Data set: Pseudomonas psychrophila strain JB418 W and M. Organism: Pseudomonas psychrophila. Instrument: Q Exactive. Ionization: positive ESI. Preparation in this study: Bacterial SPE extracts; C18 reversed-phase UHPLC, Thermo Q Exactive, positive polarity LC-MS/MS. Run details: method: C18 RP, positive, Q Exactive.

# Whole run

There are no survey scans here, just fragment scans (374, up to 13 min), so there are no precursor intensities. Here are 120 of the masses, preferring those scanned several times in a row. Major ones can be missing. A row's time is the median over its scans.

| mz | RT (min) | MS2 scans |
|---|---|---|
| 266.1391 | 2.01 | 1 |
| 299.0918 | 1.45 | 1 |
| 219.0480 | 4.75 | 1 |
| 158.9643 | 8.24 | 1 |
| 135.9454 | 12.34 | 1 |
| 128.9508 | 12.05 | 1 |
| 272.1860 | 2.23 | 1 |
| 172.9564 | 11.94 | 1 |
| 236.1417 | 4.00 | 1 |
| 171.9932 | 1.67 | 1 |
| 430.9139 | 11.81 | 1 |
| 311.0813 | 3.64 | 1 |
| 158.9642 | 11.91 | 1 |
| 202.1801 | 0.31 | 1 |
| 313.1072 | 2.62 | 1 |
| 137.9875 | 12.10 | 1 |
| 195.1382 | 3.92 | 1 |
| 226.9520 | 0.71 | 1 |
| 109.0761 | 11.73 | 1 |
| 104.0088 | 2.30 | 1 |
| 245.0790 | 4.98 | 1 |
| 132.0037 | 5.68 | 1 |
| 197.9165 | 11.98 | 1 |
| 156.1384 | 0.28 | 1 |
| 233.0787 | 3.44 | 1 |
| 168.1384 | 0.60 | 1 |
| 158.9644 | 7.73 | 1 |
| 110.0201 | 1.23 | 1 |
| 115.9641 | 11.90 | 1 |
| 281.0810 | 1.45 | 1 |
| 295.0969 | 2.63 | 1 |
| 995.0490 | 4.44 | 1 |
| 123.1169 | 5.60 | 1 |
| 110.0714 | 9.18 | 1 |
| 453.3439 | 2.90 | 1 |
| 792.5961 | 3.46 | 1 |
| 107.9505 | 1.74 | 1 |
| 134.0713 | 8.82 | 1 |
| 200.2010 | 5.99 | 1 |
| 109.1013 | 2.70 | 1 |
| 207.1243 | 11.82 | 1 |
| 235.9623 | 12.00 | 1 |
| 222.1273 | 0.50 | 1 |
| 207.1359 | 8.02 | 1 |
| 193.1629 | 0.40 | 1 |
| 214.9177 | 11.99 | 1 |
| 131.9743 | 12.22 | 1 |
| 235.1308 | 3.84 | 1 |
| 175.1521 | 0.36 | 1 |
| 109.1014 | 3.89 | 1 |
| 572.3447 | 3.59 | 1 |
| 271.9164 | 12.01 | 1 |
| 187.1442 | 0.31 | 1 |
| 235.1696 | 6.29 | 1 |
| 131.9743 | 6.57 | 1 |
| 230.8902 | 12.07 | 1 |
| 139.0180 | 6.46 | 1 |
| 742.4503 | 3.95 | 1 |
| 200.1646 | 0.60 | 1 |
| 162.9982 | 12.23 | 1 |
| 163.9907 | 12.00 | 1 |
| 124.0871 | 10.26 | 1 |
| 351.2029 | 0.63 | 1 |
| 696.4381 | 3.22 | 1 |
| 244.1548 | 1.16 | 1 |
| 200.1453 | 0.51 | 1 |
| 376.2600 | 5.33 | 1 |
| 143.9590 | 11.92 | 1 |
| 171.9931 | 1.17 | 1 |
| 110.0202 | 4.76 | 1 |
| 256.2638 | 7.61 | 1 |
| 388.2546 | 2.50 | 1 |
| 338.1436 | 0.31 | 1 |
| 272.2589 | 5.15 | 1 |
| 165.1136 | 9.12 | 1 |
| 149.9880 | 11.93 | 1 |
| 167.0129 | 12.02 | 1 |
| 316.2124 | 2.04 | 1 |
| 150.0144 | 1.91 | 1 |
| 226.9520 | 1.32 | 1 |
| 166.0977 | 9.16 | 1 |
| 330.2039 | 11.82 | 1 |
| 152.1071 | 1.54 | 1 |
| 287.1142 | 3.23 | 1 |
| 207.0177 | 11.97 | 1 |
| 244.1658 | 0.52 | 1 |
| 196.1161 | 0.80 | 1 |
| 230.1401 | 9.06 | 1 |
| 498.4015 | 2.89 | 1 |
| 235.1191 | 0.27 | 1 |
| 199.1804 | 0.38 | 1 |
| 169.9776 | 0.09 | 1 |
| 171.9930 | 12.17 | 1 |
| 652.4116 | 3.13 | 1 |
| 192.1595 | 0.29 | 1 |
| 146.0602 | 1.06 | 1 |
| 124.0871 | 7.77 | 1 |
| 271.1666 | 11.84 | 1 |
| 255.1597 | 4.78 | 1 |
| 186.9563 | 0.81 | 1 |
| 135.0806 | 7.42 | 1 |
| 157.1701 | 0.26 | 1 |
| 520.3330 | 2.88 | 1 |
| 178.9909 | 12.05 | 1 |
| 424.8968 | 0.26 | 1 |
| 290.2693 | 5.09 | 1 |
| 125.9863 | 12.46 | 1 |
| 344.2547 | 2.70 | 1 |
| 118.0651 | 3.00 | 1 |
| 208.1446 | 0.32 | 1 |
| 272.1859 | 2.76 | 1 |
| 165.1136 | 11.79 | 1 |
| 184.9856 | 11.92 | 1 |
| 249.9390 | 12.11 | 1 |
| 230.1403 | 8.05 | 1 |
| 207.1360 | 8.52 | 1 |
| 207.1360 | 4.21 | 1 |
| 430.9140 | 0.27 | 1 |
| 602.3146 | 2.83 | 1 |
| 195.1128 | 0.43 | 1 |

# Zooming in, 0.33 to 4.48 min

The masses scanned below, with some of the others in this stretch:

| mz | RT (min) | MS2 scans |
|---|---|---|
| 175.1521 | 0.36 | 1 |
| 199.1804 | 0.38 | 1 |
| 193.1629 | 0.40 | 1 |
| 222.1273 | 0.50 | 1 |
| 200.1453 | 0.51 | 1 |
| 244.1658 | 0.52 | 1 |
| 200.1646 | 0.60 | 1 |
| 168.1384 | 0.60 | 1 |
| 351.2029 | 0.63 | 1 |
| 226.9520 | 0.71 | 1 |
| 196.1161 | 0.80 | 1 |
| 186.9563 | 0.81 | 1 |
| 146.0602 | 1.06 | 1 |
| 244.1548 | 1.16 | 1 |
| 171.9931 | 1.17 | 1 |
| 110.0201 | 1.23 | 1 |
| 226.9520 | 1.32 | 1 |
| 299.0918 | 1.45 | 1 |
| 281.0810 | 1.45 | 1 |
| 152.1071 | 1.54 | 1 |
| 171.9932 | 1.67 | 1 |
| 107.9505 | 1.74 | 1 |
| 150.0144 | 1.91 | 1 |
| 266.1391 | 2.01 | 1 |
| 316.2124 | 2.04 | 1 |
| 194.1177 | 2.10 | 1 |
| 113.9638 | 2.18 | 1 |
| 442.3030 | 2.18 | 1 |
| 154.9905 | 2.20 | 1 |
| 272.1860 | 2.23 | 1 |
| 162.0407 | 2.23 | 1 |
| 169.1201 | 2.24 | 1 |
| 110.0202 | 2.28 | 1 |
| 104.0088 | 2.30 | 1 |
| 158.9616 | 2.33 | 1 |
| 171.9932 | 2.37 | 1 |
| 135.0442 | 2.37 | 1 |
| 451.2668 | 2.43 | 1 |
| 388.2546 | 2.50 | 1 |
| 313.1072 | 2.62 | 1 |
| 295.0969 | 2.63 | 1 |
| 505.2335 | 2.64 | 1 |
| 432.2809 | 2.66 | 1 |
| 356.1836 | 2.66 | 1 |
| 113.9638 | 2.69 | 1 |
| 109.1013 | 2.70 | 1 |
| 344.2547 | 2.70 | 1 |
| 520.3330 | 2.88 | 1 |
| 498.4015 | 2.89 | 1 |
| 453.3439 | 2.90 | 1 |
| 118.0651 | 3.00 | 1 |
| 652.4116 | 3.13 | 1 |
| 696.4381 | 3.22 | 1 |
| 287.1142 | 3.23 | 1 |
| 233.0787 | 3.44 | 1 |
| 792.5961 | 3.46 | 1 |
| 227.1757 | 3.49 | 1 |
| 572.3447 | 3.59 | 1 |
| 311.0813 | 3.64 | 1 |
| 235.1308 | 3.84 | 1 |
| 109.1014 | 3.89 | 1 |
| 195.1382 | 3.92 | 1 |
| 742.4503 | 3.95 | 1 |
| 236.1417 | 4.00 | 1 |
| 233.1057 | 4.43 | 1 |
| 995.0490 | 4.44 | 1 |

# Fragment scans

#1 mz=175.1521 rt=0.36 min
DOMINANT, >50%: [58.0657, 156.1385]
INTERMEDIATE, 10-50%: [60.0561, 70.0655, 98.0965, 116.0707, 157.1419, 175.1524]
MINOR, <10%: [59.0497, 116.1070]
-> Ion C9H20NO2+, likely [M+H]+ of C9H19NO2; structure open. What was isolated is the M+1 isotope of that ion. Estimated probability 0.88.

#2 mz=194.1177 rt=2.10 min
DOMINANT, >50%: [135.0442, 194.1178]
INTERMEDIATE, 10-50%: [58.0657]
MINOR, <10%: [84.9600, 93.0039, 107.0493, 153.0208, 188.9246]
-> [M]+ of C11H16NO2; best candidate, uncertain: (4-carboxyphenyl)methyl-trimethylazanium, C[N+](C)(C)Cc1ccc(C(=O)O)cc1. Estimated probability 0.57.
Annotated peaks:
- 194.1178 precursor
- 135.0442 C8H7O2+
- 107.0493 C7H7O+
- 58.0657 C3H8N+
Chance of each structure for C11H16NO2 [M]+:
- (4-carboxyphenyl)methyl-trimethylazanium, C[N+](C)(C)Cc1ccc(C(=O)O)cc1 (57%)
- (3-carboxyphenyl)methyl-trimethylazanium, C[N+](C)(C)Cc1cccc(C(=O)O)c1 (6%)
- none of these (37%)

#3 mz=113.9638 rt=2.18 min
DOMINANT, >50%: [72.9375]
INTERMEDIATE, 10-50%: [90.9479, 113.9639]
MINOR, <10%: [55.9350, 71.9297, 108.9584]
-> Reads as inorganic or metal-containing ion. Estimated probability 0.80.

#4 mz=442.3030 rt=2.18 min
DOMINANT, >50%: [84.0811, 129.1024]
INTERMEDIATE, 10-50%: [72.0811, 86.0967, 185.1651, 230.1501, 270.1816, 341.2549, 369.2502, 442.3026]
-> Tentative formulas, best first: C21H40N5O5+, score 0.89. The first would be C21H39N5O5 as [M+H]+. Assuming C21H40N5O5+: assigned product ions: 369.2502 C18H33N4O4+, 341.2549 C17H33N4O3+, 270.1816 C13H24N3O3+, 230.1501 C10H20N3O3+, 185.1651 C10H21N2O+, 129.1024 C6H13N2O+, 86.0967 C5H12N+, 84.0811 C5H10N+, 72.0811 C4H10N+. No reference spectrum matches.

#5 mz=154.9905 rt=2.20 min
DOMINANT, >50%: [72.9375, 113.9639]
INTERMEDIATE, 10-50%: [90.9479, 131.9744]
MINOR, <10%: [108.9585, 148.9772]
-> Reads as inorganic or metal-containing ion. Estimated probability 0.80.

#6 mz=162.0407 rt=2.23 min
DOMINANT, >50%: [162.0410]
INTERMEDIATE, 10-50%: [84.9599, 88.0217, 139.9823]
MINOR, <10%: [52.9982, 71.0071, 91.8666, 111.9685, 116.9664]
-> Composition C6H12NS2+; not identified further. A better scan would help confirm this.

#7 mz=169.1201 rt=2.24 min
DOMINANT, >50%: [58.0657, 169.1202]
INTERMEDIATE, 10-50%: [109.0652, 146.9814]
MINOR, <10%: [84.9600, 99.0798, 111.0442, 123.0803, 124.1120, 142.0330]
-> By mass alone: 124.1120 C8H14N+, 123.0803 C8H11O+, 109.0652 C7H9O+. No confident formula. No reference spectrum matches.

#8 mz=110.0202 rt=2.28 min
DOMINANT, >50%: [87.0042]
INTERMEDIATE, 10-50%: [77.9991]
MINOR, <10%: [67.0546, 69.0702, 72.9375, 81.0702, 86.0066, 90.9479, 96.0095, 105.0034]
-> Reads as inorganic or metal-containing ion. A better scan would help confirm this. Estimated probability 0.90.

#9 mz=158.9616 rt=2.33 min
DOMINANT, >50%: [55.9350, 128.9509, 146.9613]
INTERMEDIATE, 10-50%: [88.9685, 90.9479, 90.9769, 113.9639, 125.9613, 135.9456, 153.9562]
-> Reads as salt cluster ion. Estimated probability 0.80.

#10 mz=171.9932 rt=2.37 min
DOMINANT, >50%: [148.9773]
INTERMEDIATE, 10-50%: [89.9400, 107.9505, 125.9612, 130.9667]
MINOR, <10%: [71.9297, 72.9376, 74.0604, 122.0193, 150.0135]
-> Reads as inorganic or metal-containing ion. Estimated probability 0.80.

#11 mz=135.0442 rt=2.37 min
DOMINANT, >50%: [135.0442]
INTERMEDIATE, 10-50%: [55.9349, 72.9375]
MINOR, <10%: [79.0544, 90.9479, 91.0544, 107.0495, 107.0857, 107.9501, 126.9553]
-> Composition C8H7O2+; not identified further. A better scan would help confirm this.

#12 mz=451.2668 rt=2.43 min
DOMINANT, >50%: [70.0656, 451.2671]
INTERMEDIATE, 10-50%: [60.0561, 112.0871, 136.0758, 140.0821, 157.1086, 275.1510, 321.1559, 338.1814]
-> Tentatively Arg-Tyr-Ile, CCC(C)C(NC(=O)C(Cc1ccc(O)cc1)NC(=O)C(N)CCCN=C(N)N)C(=O)O or a related isomer (C21H34N6O5, [M+H]+). Estimated probability 0.52.
Annotated peaks:
- 451.2671 precursor
- 321.1559 C15H21N4O4+
- 275.1510 C14H19N4O2+
- 157.1086 C6H13N4O+
- 140.0821 C6H10N3O+
- 136.0758 C8H10NO+
- 112.0871 C5H10N3+
- 70.0656 C4H8N+

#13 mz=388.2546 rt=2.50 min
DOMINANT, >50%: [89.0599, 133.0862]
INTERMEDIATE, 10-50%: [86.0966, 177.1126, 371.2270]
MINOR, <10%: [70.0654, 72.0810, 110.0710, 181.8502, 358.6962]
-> Likely Octaethylene glycol, OCCOCCOCCOCCOCCOCCOCCOCCO (C16H34O9, [M+NH4]+). Estimated probability 0.89. Class: Organooxygen compounds.
Annotated peaks:
- 371.2270 C16H35O9+
- 177.1126 C8H17O4+ (*CCOCCOCCOCCO)
- 133.0862 C6H13O3+ (*CCOCCOCCO)
- 89.0599 C4H9O2+ (*CCOCCO)
Chance of each structure for C16H34O9 [M+NH4]+:
- Octaethylene glycol, OCCOCCOCCOCCOCCOCCOCCOCCO (89%)
- none of these (11%)

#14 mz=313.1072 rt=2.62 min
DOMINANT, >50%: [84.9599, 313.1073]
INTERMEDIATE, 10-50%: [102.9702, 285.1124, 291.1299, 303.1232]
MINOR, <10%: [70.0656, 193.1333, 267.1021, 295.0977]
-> Best ion formula, uncertain: C18H17O5+. This spectrum alone may not be enough to confirm it. Some main peaks are unassigned, so the spectrum may be mixed.

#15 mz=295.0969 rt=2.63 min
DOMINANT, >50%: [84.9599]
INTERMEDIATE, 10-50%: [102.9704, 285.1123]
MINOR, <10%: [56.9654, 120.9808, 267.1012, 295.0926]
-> Reads as calcium adduct ion (CaC12H19N2O4+). Estimated probability 0.51.

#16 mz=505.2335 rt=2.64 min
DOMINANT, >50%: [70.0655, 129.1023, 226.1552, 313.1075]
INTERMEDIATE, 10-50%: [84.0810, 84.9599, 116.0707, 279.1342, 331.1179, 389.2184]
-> By mass alone: 129.1023 C6H13N2O+, 116.0707 C5H10NO2+, 84.0810 C5H10N+, 70.0655 C4H8N+. No confident formula. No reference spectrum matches.

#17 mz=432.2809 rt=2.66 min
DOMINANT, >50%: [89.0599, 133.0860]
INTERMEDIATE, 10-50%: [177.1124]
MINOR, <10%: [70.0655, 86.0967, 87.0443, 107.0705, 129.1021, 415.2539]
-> Likely Nonaethylene glycol, OCCOCCOCCOCCOCCOCCOCCOCCOCCO (C18H38O10, [M+NH4]+). Estimated probability 0.87.
Annotated peaks:
- 415.2539 C18H39O10+
- 177.1124 C8H17O4+ (*CCOCCOCCOCCO)
- 133.0860 C6H13O3+ (*CCOCCOCCO)
- 89.0599 C4H9O2+ (*CCOCCO)
- 87.0443 C4H7O2+
Chance of each structure for C18H38O10 [M+NH4]+:
- Nonaethylene glycol, OCCOCCOCCOCCOCCOCCOCCOCCOCCO (87%)
- none of these (13%)

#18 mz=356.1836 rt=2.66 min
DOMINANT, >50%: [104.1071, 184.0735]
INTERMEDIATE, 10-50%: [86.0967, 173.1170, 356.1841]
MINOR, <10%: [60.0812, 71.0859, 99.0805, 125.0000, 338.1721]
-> Probably LPC 6:0, C14H30NO7P, as [M+H]+. Estimated probability 0.74.
Annotated peaks:
- 356.1841 precursor
- 338.1721 C14H29NO6P+
- 184.0735 C5H15NO4P+
- 173.1170 C9H17O3+
- 125.0000 C2H6O4P+
- 104.1071 C5H14NO+
- 86.0967 C5H12N+
- 60.0812 C3H10N+

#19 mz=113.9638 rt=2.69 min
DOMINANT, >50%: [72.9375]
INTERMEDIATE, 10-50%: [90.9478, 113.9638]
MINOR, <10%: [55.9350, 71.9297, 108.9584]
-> Reads as inorganic or metal-containing ion. Estimated probability 0.80.

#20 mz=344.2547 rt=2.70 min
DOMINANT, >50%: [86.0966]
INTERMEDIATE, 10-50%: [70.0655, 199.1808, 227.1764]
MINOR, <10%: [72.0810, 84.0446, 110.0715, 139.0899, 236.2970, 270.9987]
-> Ion C17H34N3O4+, likely [M+H]+ of C17H33N3O4; structure open. Estimated probability 0.97.
Annotated peaks:
- 227.1764 C12H23N2O2+
- 199.1808 C11H23N2O+
- 86.0966 C5H12N+
- 84.0446 C4H6NO+
- 72.0810 C4H10N+
- 70.0655 C4H8N+
Chance of each structure for C17H33N3O4 [M+H]+:
- Ile-Ile-Val, CCC(C)C(N)C(=O)NC(C(=O)NC(C(=O)O)C(C)C)C(C)CC (18%)
- Leu-Ile-Val, CCC(C)C(NC(=O)C(N)CC(C)C)C(=O)NC(C(=O)O)C(C)C (7%)
- Ile-Leu-Val, CCC(C)C(N)C(=O)NC(CC(C)C)C(=O)NC(C(=O)O)C(C)C (7%)
- Leu-Leu-Val, CC(C)CC(N)C(=O)NC(CC(C)C)C(=O)NC(C(=O)O)C(C)C (5%)
- none of these (63%)

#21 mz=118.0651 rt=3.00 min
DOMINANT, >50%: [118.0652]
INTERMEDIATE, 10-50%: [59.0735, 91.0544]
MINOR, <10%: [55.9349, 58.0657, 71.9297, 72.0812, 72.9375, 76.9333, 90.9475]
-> Composition C8H8N+; not identified further.

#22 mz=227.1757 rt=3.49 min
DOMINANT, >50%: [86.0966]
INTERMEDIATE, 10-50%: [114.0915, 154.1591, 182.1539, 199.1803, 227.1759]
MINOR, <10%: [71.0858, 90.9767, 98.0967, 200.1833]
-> Tentatively Cyclo(L-leucyl-leucyl), CC(C)CC1NC(=O)C(CC(C)C)NC1=O or a related isomer (C12H22N2O2, [M+H]+). Estimated probability 0.51.
Annotated peaks:
- 227.1759 precursor
- 199.1803 C11H23N2O+
- 182.1539 C11H20NO+
- 154.1591 C10H20N+
- 114.0915 C6H12NO+
- 86.0966 C5H12N+

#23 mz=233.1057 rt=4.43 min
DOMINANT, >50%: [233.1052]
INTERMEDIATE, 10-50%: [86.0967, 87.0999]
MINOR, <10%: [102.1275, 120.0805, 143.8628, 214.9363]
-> By mass alone: 102.1275 C6H16N+, 86.0967 C5H12N+. No confident formula. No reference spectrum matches.

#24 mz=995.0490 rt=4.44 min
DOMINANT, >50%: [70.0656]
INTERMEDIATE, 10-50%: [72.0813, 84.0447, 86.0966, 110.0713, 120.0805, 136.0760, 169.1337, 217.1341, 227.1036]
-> By mass alone: 169.1337 C9H17N2O+, 136.0760 C8H10NO+, 120.0805 C8H10N+, 110.0713 C5H8N3+, 86.0966 C5H12N+, 84.0447 C4H6NO+, 72.0813 C4H10N+, 70.0656 C4H8N+. No confident formula. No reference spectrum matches.

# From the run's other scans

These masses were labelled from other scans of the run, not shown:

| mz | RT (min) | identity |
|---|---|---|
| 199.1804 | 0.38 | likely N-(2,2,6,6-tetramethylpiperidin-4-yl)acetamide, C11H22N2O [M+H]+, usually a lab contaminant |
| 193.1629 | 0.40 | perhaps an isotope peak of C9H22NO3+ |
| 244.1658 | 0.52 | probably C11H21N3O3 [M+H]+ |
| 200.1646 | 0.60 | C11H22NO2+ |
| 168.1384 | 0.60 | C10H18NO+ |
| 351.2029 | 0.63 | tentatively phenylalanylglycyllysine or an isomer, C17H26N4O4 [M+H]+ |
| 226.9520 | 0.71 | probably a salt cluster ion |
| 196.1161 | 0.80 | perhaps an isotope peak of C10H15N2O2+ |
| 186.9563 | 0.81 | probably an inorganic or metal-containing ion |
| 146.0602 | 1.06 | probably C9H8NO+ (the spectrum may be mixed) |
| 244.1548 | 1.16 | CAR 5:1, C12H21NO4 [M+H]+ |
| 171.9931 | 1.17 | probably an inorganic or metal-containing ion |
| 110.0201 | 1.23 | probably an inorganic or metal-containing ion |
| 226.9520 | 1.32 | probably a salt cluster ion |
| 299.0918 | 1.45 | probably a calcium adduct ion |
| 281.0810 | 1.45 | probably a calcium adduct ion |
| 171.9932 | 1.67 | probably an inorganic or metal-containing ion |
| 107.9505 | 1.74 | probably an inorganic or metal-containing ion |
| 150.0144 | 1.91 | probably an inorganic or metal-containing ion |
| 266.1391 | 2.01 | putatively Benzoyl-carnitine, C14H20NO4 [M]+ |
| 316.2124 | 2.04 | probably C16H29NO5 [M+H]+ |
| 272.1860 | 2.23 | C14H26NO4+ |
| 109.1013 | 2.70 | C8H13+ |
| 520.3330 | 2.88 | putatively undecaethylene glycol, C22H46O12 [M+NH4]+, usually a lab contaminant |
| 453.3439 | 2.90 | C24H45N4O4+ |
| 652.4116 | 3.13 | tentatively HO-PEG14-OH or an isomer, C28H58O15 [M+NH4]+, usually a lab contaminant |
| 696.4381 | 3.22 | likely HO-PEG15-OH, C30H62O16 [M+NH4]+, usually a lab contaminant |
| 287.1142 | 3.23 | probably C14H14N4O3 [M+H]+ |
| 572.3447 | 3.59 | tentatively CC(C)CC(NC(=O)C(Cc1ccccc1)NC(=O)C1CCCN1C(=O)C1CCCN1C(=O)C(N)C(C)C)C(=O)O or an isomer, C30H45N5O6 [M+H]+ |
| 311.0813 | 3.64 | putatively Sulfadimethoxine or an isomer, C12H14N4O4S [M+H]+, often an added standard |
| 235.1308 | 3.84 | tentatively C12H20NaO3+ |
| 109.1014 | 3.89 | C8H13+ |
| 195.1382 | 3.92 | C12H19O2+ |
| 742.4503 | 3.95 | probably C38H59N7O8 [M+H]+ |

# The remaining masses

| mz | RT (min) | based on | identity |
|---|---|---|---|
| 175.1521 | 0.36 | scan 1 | perhaps an isotope peak of C9H20NO2+ |
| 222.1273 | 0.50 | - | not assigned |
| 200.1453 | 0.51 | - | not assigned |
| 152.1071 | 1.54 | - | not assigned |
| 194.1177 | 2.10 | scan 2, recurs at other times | tentatively (4-carboxyphenyl)methyl-trimethylazanium, C11H16NO2 [M]+, usually a lab contaminant (perhaps background, or a peak's tail) |
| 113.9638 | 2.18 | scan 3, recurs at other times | probably an inorganic or metal-containing ion (perhaps background, or a peak's tail) |
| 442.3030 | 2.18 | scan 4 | not assigned |
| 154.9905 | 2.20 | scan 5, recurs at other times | probably an inorganic or metal-containing ion (perhaps background, or a peak's tail) |
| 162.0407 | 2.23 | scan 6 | probably C6H12NS2+ |
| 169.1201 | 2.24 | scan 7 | not assigned |
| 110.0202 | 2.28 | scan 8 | probably an inorganic or metal-containing ion |
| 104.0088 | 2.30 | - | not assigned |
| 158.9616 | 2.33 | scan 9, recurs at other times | probably a salt cluster ion (perhaps background, or a peak's tail) |
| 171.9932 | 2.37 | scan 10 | probably an inorganic or metal-containing ion |
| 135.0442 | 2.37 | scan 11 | probably C8H7O2+ |
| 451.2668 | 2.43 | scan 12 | tentatively Arg-Tyr-Ile or an isomer, C21H34N6O5 [M+H]+ |
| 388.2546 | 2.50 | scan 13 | likely Octaethylene glycol, C16H34O9 [M+NH4]+, usually a lab contaminant |
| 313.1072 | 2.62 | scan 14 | tentatively C18H17O5+ (the spectrum may be mixed) |
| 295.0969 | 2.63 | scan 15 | probably a calcium adduct ion |
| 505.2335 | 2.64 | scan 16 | not assigned |
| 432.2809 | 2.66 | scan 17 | likely Nonaethylene glycol, C18H38O10 [M+NH4]+, usually a lab contaminant |
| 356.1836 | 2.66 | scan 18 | likely LPC 6:0, C14H30NO7P [M+H]+ |
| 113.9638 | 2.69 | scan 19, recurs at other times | probably an inorganic or metal-containing ion (perhaps background, or a peak's tail) |
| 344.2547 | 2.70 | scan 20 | probably C17H33N3O4 [M+H]+ |
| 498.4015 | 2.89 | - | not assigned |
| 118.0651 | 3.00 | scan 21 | probably C8H8N+ |
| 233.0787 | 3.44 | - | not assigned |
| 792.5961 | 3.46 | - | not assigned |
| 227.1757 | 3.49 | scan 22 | tentatively Cyclo(L-leucyl-leucyl) or an isomer, C12H22N2O2 [M+H]+ |
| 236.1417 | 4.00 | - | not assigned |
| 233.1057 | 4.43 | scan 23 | not assigned |
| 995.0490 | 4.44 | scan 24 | not assigned |